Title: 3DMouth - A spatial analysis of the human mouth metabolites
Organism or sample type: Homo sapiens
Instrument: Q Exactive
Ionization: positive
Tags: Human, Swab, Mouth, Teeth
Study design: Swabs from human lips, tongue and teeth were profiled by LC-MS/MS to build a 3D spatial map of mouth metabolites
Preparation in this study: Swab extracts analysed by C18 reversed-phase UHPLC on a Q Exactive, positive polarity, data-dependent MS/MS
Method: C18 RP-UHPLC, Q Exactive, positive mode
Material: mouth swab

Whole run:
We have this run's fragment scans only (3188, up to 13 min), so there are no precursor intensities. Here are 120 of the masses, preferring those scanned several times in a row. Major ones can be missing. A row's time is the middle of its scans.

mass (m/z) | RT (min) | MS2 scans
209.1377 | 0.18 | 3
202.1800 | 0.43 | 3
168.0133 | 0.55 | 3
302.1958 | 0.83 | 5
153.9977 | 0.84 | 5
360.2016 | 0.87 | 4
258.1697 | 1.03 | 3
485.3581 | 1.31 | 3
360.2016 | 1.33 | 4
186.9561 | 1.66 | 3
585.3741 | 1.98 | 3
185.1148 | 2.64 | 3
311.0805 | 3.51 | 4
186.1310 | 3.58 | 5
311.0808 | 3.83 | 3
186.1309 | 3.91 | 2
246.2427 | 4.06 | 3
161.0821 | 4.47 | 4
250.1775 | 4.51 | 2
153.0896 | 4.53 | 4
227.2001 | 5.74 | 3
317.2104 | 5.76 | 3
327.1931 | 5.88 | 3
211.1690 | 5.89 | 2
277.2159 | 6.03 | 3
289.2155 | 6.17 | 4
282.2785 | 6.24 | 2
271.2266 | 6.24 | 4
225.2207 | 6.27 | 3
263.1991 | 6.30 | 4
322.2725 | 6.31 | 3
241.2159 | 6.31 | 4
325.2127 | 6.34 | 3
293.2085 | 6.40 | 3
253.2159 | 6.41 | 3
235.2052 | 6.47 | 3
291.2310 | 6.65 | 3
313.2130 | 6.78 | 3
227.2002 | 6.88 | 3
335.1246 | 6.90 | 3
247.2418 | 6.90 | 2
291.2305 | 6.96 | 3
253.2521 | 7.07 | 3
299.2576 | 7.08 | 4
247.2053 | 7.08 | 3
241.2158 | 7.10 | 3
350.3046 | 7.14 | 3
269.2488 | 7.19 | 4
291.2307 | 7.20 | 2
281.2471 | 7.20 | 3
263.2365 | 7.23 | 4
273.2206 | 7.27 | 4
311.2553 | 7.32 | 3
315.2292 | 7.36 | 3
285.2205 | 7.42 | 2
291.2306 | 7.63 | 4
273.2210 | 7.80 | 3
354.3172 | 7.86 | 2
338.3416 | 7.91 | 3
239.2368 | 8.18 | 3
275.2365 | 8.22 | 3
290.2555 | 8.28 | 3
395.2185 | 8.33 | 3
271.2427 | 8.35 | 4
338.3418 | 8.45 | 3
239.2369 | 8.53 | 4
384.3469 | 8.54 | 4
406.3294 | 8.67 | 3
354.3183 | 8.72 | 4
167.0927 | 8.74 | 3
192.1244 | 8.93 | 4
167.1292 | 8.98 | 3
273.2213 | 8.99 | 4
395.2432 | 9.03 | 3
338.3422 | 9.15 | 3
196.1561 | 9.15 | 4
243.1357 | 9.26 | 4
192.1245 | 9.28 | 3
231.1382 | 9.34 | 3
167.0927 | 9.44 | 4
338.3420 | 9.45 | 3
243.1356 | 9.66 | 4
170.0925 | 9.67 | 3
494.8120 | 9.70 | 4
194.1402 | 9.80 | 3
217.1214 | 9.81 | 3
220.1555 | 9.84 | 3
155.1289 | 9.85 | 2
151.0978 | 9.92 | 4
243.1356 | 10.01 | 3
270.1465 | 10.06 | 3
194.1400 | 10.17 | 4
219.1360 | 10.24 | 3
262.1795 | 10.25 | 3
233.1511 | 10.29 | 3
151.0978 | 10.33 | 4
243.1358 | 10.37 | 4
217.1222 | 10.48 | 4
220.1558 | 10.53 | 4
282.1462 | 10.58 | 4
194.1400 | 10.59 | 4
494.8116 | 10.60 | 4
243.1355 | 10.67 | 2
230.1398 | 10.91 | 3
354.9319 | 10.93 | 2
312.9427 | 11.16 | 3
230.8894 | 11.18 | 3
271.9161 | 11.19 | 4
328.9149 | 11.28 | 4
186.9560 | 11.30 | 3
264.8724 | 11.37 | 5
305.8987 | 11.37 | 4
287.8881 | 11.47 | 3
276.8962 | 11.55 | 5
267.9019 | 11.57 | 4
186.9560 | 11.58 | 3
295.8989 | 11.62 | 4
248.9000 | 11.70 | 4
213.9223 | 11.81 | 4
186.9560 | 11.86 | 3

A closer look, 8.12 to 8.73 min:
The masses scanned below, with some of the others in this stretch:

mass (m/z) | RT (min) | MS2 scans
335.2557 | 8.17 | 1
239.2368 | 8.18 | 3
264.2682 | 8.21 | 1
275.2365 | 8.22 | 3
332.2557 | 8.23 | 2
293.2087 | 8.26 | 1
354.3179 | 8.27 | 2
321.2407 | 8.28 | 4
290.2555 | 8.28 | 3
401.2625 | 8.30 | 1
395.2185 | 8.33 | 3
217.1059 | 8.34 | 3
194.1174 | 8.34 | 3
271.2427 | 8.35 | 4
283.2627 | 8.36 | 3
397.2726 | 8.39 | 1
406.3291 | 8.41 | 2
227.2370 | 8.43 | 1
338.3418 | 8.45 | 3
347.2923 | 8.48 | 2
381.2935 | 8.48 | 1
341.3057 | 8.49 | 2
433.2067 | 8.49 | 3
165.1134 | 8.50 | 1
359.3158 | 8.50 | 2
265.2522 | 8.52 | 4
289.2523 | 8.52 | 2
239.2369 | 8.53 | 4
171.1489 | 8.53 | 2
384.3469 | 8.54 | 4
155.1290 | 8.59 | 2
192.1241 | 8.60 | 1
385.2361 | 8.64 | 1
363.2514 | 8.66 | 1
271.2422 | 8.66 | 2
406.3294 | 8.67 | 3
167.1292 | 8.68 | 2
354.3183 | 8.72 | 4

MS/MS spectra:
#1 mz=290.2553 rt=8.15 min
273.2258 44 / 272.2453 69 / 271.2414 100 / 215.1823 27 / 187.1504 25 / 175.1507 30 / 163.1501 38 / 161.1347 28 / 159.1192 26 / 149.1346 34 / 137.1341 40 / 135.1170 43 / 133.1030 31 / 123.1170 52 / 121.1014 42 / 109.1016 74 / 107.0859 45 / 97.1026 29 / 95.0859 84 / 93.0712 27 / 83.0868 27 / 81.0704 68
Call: Neutral losses: H2O to 272.2453. Low-mass fragments fit 123.1170 C9H15+, 109.1016 C8H13+, 95.0859 C7H11+, 83.0868 C6H11+, 81.0704 C6H9+.

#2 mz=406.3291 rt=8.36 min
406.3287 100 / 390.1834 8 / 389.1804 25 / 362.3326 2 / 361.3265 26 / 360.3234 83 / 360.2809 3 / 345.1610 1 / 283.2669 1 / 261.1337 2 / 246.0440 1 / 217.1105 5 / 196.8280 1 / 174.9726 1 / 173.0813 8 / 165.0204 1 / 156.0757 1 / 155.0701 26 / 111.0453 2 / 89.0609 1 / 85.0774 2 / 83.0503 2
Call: Likely formula C23H45NO3 ([M+Na]+, ion C23H45NNaO3+). Another ion of the same compound would help confirm this. Estimated probability 0.92.
Annotated peaks: 155.0701 = C8H11O3+; 360.3234 = C22H43NNaO+; 406.3287 = C23H45NNaO3+ precursor

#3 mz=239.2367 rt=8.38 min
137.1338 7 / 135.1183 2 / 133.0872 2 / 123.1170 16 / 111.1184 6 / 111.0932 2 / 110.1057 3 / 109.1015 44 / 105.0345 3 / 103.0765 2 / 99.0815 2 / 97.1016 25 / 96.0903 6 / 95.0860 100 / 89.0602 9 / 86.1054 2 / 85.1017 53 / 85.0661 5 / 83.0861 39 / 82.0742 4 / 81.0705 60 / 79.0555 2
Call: The ion is C16H31O+. Estimated probability 1.00.
Annotated peaks: 81.0705 = C6H9+; 83.0861 = C6H11+; 85.0661 = C5H9O+; 85.1017 = C6H13+; 95.0860 = C7H11+; 97.1016 = C7H13+; 109.1015 = C8H13+; 123.1170 = C9H15+; 137.1338 = C10H17+

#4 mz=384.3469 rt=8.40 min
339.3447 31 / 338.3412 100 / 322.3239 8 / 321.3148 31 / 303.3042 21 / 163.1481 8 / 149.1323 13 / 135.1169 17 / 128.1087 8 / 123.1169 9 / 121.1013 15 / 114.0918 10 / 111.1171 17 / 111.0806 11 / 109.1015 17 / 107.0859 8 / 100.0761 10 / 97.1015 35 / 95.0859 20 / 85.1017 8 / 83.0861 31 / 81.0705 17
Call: Likely formula C23H45NO3 ([M+H]+, ion C23H46NO3+). Estimated probability 0.95.
Annotated peaks: 81.0705 = C6H9+; 83.0861 = C6H11+; 85.1017 = C6H13+; 95.0859 = C7H11+; 97.1015 = C7H13+; 100.0761 = C5H10NO+; 107.0859 = C8H11+; 109.1015 = C8H13+; 111.0806 = C7H11O+; 111.1171 = C8H15+; 114.0918 = C6H12NO+; 121.1013 = C9H13+; 123.1169 = C9H15+; 135.1169 = C10H15+; 149.1323 = C11H17+; 163.1481 = C12H19+; 303.3042 = C22H39+; 321.3148 = C22H41O+; 338.3412 = C22H44NO+
Possible structures for C23H45NO3 [M+H]+ (probability): 23-amino-23-oxotricosanoic acid, NC(=O)CCCCCCCCCCCCCCCCCCCCCC(=O)O 0.09; 2-amino-8-oxotricosanoic acid, CCCCCCCCCCCCCCCC(=O)CCCCCC(N)C(=O)O 0.05; none of these 0.86

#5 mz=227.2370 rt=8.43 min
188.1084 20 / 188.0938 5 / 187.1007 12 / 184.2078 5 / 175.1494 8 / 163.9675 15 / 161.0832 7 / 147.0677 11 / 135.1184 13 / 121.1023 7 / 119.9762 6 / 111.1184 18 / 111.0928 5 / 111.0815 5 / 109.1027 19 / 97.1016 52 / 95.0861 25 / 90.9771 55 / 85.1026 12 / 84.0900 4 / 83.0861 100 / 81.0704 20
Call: Best ion formula, uncertain: C15H31O+. This spectrum alone may not be enough to confirm it. Estimated probability 0.82.
Annotated peaks: 81.0704 = C6H9+; 83.0861 = C6H11+; 85.1026 = C6H13+; 95.0861 = C7H11+; 97.1016 = C7H13+; 111.1184 = C8H15+

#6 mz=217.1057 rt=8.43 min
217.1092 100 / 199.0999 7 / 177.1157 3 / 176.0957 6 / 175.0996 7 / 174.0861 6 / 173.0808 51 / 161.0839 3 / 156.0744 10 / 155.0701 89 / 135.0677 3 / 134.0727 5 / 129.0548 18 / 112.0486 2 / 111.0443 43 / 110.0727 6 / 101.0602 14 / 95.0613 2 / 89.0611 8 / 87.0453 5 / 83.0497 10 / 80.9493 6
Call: Tentatively Lactone G (AA-DEG), O=C1CCCCC(=O)OCCOCCO1 (C10H16O5, [M+H]+). Estimated probability 0.61.
Annotated peaks: 83.0497 = C5H7O+; 87.0453 = C4H7O2+; 89.0611 = C4H9O2+; 101.0602 = C5H9O2+; 111.0443 = C6H7O2+; 129.0548 = C6H9O3+; 155.0701 = C8H11O3+; 173.0808 = C8H13O4+; 217.1092 = C10H17O5+ precursor
Possible structures for C10H16O5 [M+H]+ (probability): Lactone G (AA-DEG), O=C1CCCCC(=O)OCCOCCO1 0.61; none of these 0.39

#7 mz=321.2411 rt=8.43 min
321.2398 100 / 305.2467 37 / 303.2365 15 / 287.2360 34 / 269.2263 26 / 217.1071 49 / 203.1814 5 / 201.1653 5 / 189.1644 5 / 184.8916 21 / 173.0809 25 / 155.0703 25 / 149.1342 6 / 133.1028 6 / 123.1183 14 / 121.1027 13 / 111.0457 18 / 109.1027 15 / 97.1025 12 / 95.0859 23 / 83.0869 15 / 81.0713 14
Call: Best ion formula, uncertain: C18H34NaO3+. This scan alone may not settle the call.

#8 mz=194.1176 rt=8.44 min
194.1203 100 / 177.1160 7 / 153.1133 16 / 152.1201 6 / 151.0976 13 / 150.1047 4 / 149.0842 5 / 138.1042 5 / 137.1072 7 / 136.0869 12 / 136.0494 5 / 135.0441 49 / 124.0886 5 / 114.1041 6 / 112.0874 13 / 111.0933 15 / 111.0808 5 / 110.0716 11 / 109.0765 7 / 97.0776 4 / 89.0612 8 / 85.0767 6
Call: Neutral losses: C3H9N to 135.0441. Low-mass fragments fit 137.1072 C8H13N2+, 136.0869 C7H10N3+, 89.0612 C4H9O2+, 85.0767 C4H9N2+. Possible markers: 89.0612 (polyethylene glycol unit).

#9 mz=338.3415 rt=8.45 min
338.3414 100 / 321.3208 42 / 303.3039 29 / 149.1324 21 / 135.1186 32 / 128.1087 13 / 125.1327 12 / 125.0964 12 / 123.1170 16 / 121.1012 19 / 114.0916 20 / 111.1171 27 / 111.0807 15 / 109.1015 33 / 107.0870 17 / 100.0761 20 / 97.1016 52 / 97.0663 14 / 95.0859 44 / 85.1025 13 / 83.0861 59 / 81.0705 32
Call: The ion is C22H44NO+. Estimated probability 1.00.
Annotated peaks: 81.0705 = C6H9+; 83.0861 = C6H11+; 85.1025 = C6H13+; 95.0859 = C7H11+; 97.0663 = C6H9O+; 97.1016 = C7H13+; 100.0761 = C5H10NO+; 107.0870 = C8H11+; 109.1015 = C8H13+; 111.0807 = C7H11O+; 111.1171 = C8H15+; 114.0916 = C6H12NO+; 121.1012 = C9H13+; 123.1170 = C9H15+; 125.0964 = C8H13O+; 125.1327 = C9H17+; 149.1324 = C11H17+; 303.3039 = C22H39+; 338.3414 = C22H44NO+ precursor

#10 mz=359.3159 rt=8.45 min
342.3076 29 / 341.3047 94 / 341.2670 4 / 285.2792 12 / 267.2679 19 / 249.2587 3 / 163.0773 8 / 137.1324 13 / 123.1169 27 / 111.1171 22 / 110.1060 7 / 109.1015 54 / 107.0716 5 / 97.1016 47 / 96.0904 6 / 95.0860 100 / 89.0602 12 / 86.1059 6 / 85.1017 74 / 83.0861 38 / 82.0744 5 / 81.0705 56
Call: C21H42O4, [M+H]+: MG 18:0 or an isomer (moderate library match).
Annotated peaks: 81.0705 = C6H9+; 83.0861 = C6H11+; 85.1017 = C6H13+; 95.0860 = C7H11+; 97.1016 = C7H13+; 109.1015 = C8H13+; 111.1171 = C8H15+; 123.1169 = C9H15+; 137.1324 = C10H17+; 249.2587 = C18H33+; 267.2679 = C18H35O+; 285.2792 = C18H37O2+; 341.3047 = C21H41O3+

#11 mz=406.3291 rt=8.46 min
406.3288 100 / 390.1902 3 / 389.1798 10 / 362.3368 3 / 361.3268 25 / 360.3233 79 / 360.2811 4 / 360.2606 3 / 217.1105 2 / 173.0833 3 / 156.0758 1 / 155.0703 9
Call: Likely formula C23H45NO3 ([M+Na]+, ion C23H45NNaO3+). Another ion of the same compound would help confirm this. Estimated probability 0.92.
Annotated peaks: 155.0703 = C8H11O3+; 360.3233 = C22H43NNaO+; 406.3288 = C23H45NNaO3+ precursor

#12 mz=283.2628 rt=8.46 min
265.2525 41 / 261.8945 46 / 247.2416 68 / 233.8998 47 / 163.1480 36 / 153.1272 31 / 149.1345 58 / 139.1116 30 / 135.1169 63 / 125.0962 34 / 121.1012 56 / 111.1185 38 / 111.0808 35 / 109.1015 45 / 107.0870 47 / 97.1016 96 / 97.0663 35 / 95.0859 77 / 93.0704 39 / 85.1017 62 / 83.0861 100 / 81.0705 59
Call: The ion is C18H35O2+. Estimated probability 1.00.
Annotated peaks: 81.0705 = C6H9+; 83.0861 = C6H11+; 85.1017 = C6H13+; 93.0704 = C7H9+; 95.0859 = C7H11+; 97.0663 = C6H9O+; 97.1016 = C7H13+; 107.0870 = C8H11+; 109.1015 = C8H13+; 111.0808 = C7H11O+; 121.1012 = C9H13+; 125.0962 = C8H13O+; 135.1169 = C10H15+; 139.1116 = C9H15O+; 153.1272 = C10H17O+; 247.2416 = C18H31+; 265.2525 = C18H33O+

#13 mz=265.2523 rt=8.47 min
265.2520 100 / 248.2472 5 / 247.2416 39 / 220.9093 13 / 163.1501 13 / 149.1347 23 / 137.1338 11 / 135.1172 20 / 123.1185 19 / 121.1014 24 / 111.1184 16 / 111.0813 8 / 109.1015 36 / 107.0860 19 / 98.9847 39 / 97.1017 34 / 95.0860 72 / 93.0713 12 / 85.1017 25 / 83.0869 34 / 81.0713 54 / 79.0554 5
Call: The ion is C18H33O+. Estimated probability 1.00.
Annotated peaks: 79.0554 = C6H7+; 81.0713 = C6H9+; 83.0869 = C6H11+; 85.1017 = C6H13+; 93.0713 = C7H9+; 95.0860 = C7H11+; 97.1017 = C7H13+; 107.0860 = C8H11+; 109.1015 = C8H13+; 111.0813 = C7H11O+; 121.1014 = C9H13+; 135.1172 = C10H15+; 137.1338 = C10H17+; 247.2416 = C18H31+; 265.2520 = C18H33O+ precursor

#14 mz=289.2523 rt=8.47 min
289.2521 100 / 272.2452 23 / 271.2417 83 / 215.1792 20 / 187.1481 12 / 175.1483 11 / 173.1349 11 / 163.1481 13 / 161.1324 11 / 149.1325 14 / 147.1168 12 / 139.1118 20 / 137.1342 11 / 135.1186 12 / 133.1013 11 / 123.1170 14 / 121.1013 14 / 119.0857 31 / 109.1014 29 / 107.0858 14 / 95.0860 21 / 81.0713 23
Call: The ion is C20H33O+. Estimated probability 1.00.
Annotated peaks: 81.0713 = C6H9+; 95.0860 = C7H11+; 107.0858 = C8H11+; 109.1014 = C8H13+; 119.0857 = C9H11+; 121.1013 = C9H13+; 123.1170 = C9H15+; 133.1013 = C10H13+; 139.1118 = C9H15O+; 147.1168 = C11H15+; 149.1325 = C11H17+; 161.1324 = C12H17+; 163.1481 = C12H19+; 175.1483 = C13H19+; 187.1481 = C14H19+; 215.1792 = C16H23+; 271.2417 = C20H31+; 289.2521 = C20H33O+ precursor

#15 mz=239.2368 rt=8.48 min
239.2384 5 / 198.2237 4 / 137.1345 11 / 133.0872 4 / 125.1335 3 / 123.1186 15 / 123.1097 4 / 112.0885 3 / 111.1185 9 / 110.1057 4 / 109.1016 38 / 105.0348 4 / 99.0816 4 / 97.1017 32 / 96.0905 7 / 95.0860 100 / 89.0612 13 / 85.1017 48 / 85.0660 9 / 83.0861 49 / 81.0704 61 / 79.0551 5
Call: The ion is C16H31O+. Estimated probability 1.00.
Annotated peaks: 79.0551 = C6H7+; 81.0704 = C6H9+; 83.0861 = C6H11+; 85.0660 = C5H9O+; 85.1017 = C6H13+; 95.0860 = C7H11+; 97.1017 = C7H13+; 99.0816 = C6H11O+; 109.1016 = C8H13+; 239.2384 = C16H31O+ precursor

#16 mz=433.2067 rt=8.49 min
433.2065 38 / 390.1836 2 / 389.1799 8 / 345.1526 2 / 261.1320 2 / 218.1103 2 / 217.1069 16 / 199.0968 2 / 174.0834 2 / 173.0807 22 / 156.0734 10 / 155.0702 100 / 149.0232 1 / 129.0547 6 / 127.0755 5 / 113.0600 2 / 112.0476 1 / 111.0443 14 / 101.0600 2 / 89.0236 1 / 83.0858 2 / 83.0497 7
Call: Tentatively 1,4,7,14,17,20-hexaoxacyclohexacosane-8,13,21,26-tetrone, O=C1CCCCC(=O)OCCOCCOC(=O)CCCCC(=O)OCCOCCO1 (C20H32O10, [M+H]+). Estimated probability 0.67.
Annotated peaks: 83.0497 = C5H7O+; 111.0443 = C6H7O2+; 127.0755 = C7H11O2+; 129.0547 = C6H9O3+; 155.0702 = C8H11O3+; 173.0807 = C8H13O4+; 217.1069 = C10H17O5+; 389.1799 = C18H29O9+; 433.2065 = C20H33O10+ precursor
Possible structures for C20H32O10 [M+H]+ (probability): 1,4,7,14,17,20-hexaoxacyclohexacosane-8,13,21,26-tetrone, O=C1CCCCC(=O)OCCOCCOC(=O)CCCCC(=O)OCCOCCO1 0.67; none of these 0.33

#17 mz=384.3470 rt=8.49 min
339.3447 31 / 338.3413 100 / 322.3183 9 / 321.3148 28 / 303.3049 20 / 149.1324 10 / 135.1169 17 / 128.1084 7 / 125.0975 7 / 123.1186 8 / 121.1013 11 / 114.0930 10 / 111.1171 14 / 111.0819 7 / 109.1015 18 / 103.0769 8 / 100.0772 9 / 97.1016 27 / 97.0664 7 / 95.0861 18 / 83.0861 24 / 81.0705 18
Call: Likely formula C23H45NO3 ([M+H]+, ion C23H46NO3+). Estimated probability 0.96.
Annotated peaks: 81.0705 = C6H9+; 83.0861 = C6H11+; 95.0861 = C7H11+; 97.1016 = C7H13+; 100.0772 = C5H10NO+; 109.1015 = C8H13+; 111.0819 = C7H11O+; 111.1171 = C8H15+; 121.1013 = C9H13+; 125.0975 = C8H13O+; 128.1084 = C7H14NO+; 135.1169 = C10H15+; 149.1324 = C11H17+; 303.3049 = C22H39+; 321.3148 = C22H41O+; 338.3413 = C22H44NO+
Possible structures for C23H45NO3 [M+H]+ (probability): 23-amino-23-oxotricosanoic acid, NC(=O)CCCCCCCCCCCCCCCCCCCCCC(=O)O 0.09; 2-amino-8-oxotricosanoic acid, CCCCCCCCCCCCCCCC(=O)CCCCCC(N)C(=O)O 0.05; none of these 0.86

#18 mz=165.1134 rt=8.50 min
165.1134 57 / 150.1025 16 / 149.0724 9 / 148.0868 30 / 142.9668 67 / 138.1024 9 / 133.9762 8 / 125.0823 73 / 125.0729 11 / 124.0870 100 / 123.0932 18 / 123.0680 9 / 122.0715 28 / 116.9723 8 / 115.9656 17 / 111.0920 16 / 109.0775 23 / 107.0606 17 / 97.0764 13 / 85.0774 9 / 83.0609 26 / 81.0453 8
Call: The ion is C8H13N4+. Estimated probability 0.94.
Annotated peaks: 81.0453 = C4H5N2+; 83.0609 = C4H7N2+; 85.0774 = C4H9N2+; 97.0764 = C5H9N2+; 107.0606 = C6H7N2+; 109.0775 = C6H9N2+; 111.0920 = C6H11N2+; 122.0715 = C6H8N3+; 123.0680 = C5H7N4+; 123.0932 = C7H11N2+; 124.0870 = C6H10N3+; 125.0823 = C5H9N4+; 138.1024 = C7H12N3+; 148.0868 = C8H10N3+; 165.1134 = C8H13N4+ precursor

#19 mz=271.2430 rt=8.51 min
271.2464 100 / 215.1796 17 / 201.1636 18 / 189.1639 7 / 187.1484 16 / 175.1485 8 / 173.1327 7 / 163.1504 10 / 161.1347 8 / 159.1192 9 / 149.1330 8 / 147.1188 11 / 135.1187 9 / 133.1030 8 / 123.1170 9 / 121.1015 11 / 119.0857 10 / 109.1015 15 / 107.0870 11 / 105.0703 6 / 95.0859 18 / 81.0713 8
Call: Tentative formulas, best first: C20H31+, score 0.56. If C20H31+: fragments: 215.1796 C16H23+, 201.1636 C15H21+, 189.1639 C14H21+, 187.1484 C14H19+, 175.1485 C13H19+, 173.1327 C13H17+, 149.1330 C11H17+, 123.1170 C9H15+, 121.1015 C9H13+, 119.0857 C9H11+, 109.1015 C8H13+, 107.0870 C8H11+, 105.0703 C8H9+, 95.0859 C7H11+, 81.0713 C6H9+.

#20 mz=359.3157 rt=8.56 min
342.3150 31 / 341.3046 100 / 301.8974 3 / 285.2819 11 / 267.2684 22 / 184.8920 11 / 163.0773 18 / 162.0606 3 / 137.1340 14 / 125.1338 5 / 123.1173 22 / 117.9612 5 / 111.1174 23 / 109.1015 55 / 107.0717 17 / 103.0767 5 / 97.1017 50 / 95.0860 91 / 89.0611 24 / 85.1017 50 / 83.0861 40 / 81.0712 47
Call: C21H42O4, [M+H]+: MG 18:0 or an isomer (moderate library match).
Annotated peaks: 81.0712 = C6H9+; 83.0861 = C6H11+; 85.1017 = C6H13+; 95.0860 = C7H11+; 97.1017 = C7H13+; 103.0767 = C5H11O2+; 109.1015 = C8H13+; 111.1174 = C8H15+; 123.1173 = C9H15+; 125.1338 = C9H17+; 137.1340 = C10H17+; 267.2684 = C18H35O+; 285.2819 = C18H37O2+; 341.3046 = C21H41O3+

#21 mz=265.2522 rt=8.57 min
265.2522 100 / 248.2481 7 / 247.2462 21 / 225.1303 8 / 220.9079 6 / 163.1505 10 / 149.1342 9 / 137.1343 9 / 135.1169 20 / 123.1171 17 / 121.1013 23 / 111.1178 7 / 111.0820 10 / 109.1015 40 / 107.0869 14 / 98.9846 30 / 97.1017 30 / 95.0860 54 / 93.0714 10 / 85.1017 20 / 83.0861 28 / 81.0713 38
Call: The ion is C18H33O+. Estimated probability 1.00.
Annotated peaks: 81.0713 = C6H9+; 83.0861 = C6H11+; 85.1017 = C6H13+; 95.0860 = C7H11+; 97.1017 = C7H13+; 107.0869 = C8H11+; 109.1015 = C8H13+; 111.0820 = C7H11O+; 111.1178 = C8H15+; 121.1013 = C9H13+; 123.1171 = C9H15+; 135.1169 = C10H15+; 149.1342 = C11H17+; 265.2522 = C18H33O+ precursor

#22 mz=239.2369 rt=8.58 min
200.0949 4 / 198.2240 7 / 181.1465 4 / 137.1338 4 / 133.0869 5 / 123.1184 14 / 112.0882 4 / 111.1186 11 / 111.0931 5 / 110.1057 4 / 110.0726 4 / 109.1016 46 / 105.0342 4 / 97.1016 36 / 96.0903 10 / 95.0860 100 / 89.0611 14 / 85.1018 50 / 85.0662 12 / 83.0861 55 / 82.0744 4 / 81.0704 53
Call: The ion is C16H31O+. Estimated probability 1.00. Likely class: Fatty Acyls.
Annotated peaks: 81.0704 = C6H9+; 83.0861 = C6H11+; 85.0662 = C5H9O+; 85.1018 = C6H13+; 95.0860 = C7H11+; 97.1016 = C7H13+; 109.1016 = C8H13+; 123.1184 = C9H15+; 137.1338 = C10H17+

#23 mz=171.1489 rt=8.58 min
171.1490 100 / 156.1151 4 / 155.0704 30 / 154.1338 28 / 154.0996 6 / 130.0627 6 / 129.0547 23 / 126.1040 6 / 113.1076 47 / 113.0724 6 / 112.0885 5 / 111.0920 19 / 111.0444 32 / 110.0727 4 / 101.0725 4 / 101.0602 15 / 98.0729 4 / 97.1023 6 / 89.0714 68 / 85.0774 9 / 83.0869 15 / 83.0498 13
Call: Likely formula C9H18N2O ([M+H]+, ion C9H19N2O+). Estimated probability 0.94.
Annotated peaks: 83.0498 = C5H7O+; 83.0869 = C6H11+; 85.0774 = C4H9N2+; 89.0714 = C3H9N2O+; 97.1023 = C7H13+; 111.0920 = C6H11N2+; 113.0724 = C5H9N2O+; 113.1076 = C6H13N2+; 171.1490 = C9H19N2O+ precursor

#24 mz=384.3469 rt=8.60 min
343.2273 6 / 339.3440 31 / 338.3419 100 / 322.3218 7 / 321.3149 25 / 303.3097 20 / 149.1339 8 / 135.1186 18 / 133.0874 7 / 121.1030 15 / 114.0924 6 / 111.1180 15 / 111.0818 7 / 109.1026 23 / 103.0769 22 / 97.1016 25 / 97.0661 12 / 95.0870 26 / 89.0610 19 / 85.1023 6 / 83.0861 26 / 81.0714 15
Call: Likely formula C23H45NO3 ([M+H]+, ion C23H46NO3+). Estimated probability 0.96.
Annotated peaks: 83.0861 = C6H11+; 85.1023 = C6H13+; 95.0870 = C7H11+; 97.0661 = C6H9O+; 97.1016 = C7H13+; 109.1026 = C8H13+; 111.0818 = C7H11O+; 111.1180 = C8H15+; 114.0924 = C6H12NO+; 149.1339 = C11H17+; 321.3149 = C22H41O+; 338.3419 = C22H44NO+
Possible structures for C23H45NO3 [M+H]+ (probability): 23-amino-23-oxotricosanoic acid, NC(=O)CCCCCCCCCCCCCCCCCCCCCC(=O)O 0.09; 2-amino-8-oxotricosanoic acid, CCCCCCCCCCCCCCCC(=O)CCCCCC(N)C(=O)O 0.05; none of these 0.86

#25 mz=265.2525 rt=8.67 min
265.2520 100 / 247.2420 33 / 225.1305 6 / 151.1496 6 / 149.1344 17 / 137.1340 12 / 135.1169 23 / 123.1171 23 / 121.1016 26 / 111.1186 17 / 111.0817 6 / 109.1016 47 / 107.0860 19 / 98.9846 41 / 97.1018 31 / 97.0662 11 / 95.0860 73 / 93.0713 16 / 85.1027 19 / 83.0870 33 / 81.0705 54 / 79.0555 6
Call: The ion is C18H33O+. Estimated probability 1.00.
Annotated peaks: 79.0555 = C6H7+; 81.0705 = C6H9+; 93.0713 = C7H9+; 95.0860 = C7H11+; 97.0662 = C6H9O+; 97.1018 = C7H13+; 107.0860 = C8H11+; 109.1016 = C8H13+; 111.0817 = C7H11O+; 121.1016 = C9H13+; 123.1171 = C9H15+; 135.1169 = C10H15+; 137.1340 = C10H17+; 151.1496 = C11H19+; 247.2420 = C18H31+; 265.2520 = C18H33O+ precursor

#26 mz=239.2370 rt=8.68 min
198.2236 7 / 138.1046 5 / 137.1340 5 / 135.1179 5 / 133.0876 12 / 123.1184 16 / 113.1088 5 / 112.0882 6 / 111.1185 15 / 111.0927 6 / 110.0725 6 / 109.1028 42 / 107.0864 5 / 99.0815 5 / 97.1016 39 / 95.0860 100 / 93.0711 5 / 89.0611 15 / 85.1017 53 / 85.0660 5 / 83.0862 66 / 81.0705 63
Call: The ion is C16H31O+. Estimated probability 1.00.
Annotated peaks: 81.0705 = C6H9+; 83.0862 = C6H11+; 85.0660 = C5H9O+; 85.1017 = C6H13+; 93.0711 = C7H9+; 95.0860 = C7H11+; 97.1016 = C7H13+; 99.0815 = C6H11O+; 107.0864 = C8H11+; 123.1184 = C9H15+; 137.1340 = C10H17+

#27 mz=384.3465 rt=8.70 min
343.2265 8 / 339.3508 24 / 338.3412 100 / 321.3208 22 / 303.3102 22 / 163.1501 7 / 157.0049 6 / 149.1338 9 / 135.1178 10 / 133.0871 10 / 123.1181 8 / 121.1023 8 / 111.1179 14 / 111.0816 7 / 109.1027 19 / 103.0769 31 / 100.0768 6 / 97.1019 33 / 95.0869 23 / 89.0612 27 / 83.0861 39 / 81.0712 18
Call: Likely formula C23H45NO3 ([M+H]+, ion C23H46NO3+). Estimated probability 0.94.
Annotated peaks: 81.0712 = C6H9+; 83.0861 = C6H11+; 95.0869 = C7H11+; 97.1019 = C7H13+; 100.0768 = C5H10NO+; 111.0816 = C7H11O+; 111.1179 = C8H15+; 121.1023 = C9H13+; 123.1181 = C9H15+; 135.1178 = C10H15+; 149.1338 = C11H17+; 338.3412 = C22H44NO+
Possible structures for C23H45NO3 [M+H]+ (probability): 23-amino-23-oxotricosanoic acid, NC(=O)CCCCCCCCCCCCCCCCCCCCCC(=O)O 0.09; 2-amino-8-oxotricosanoic acid, CCCCCCCCCCCCCCCC(=O)CCCCCC(N)C(=O)O 0.05; none of these 0.86

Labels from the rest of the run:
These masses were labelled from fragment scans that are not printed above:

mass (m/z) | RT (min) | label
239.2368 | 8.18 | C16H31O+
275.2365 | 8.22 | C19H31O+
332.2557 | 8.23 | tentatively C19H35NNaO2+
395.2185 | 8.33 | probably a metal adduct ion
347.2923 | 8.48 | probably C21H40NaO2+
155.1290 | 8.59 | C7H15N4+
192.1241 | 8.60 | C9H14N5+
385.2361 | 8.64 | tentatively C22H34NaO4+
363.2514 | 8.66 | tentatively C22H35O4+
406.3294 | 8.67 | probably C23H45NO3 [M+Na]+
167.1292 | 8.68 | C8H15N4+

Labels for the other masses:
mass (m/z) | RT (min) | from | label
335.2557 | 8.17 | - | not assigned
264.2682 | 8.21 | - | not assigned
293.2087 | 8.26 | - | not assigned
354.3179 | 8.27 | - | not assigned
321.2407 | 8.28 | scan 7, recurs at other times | tentatively C18H34NaO3+ (perhaps background, or a peak's tail)
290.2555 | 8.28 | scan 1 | not assigned
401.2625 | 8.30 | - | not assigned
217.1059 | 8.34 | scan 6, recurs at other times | tentatively Lactone G (AA-DEG), C10H16O5 [M+H]+, usually a lab contaminant (perhaps background, or a peak's tail)
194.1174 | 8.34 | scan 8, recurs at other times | not assigned (perhaps background, or a peak's tail)
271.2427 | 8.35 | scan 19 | not assigned
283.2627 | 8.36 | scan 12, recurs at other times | C18H35O2+ (perhaps background, or a peak's tail)
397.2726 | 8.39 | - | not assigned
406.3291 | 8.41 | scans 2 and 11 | probably C23H45NO3 [M+Na]+
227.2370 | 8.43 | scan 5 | tentatively C15H31O+
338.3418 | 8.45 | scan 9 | C22H44NO+
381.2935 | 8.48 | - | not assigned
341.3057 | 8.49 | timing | probably [M+H-H2O]+ of the molecule that gives 359.3158 (tentatively MG 18:0 or an isomer)
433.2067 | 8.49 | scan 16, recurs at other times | tentatively 1,4,7,14,17,20-hexaoxacyclohexacosane-8,13,21,26-tetrone, C20H32O10 [M+H]+, usually a lab contaminant (perhaps background, or a peak's tail)
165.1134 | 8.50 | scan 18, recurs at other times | C8H13N4+ (perhaps background, or a peak's tail)
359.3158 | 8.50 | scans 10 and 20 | tentatively MG 18:0 or an isomer, C21H42O4 [M+H]+
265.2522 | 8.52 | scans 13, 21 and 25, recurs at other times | C18H33O+ (perhaps background, or a peak's tail)
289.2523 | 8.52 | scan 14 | C20H33O+
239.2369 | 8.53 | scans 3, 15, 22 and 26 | C16H31O+
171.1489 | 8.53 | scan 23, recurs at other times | probably C9H18N2O [M+H]+ (perhaps background, or a peak's tail)
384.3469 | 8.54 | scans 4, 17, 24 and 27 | probably C23H45NO3 [M+H]+
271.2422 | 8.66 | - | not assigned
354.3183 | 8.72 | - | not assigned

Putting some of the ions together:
- At 8.50 min, 2 masses probably come from one molecule, tentatively MG 18:0 or an isomer (C21H42O4): 359.3158 [M+H]+ and 341.3057 [M+H-H2O]+.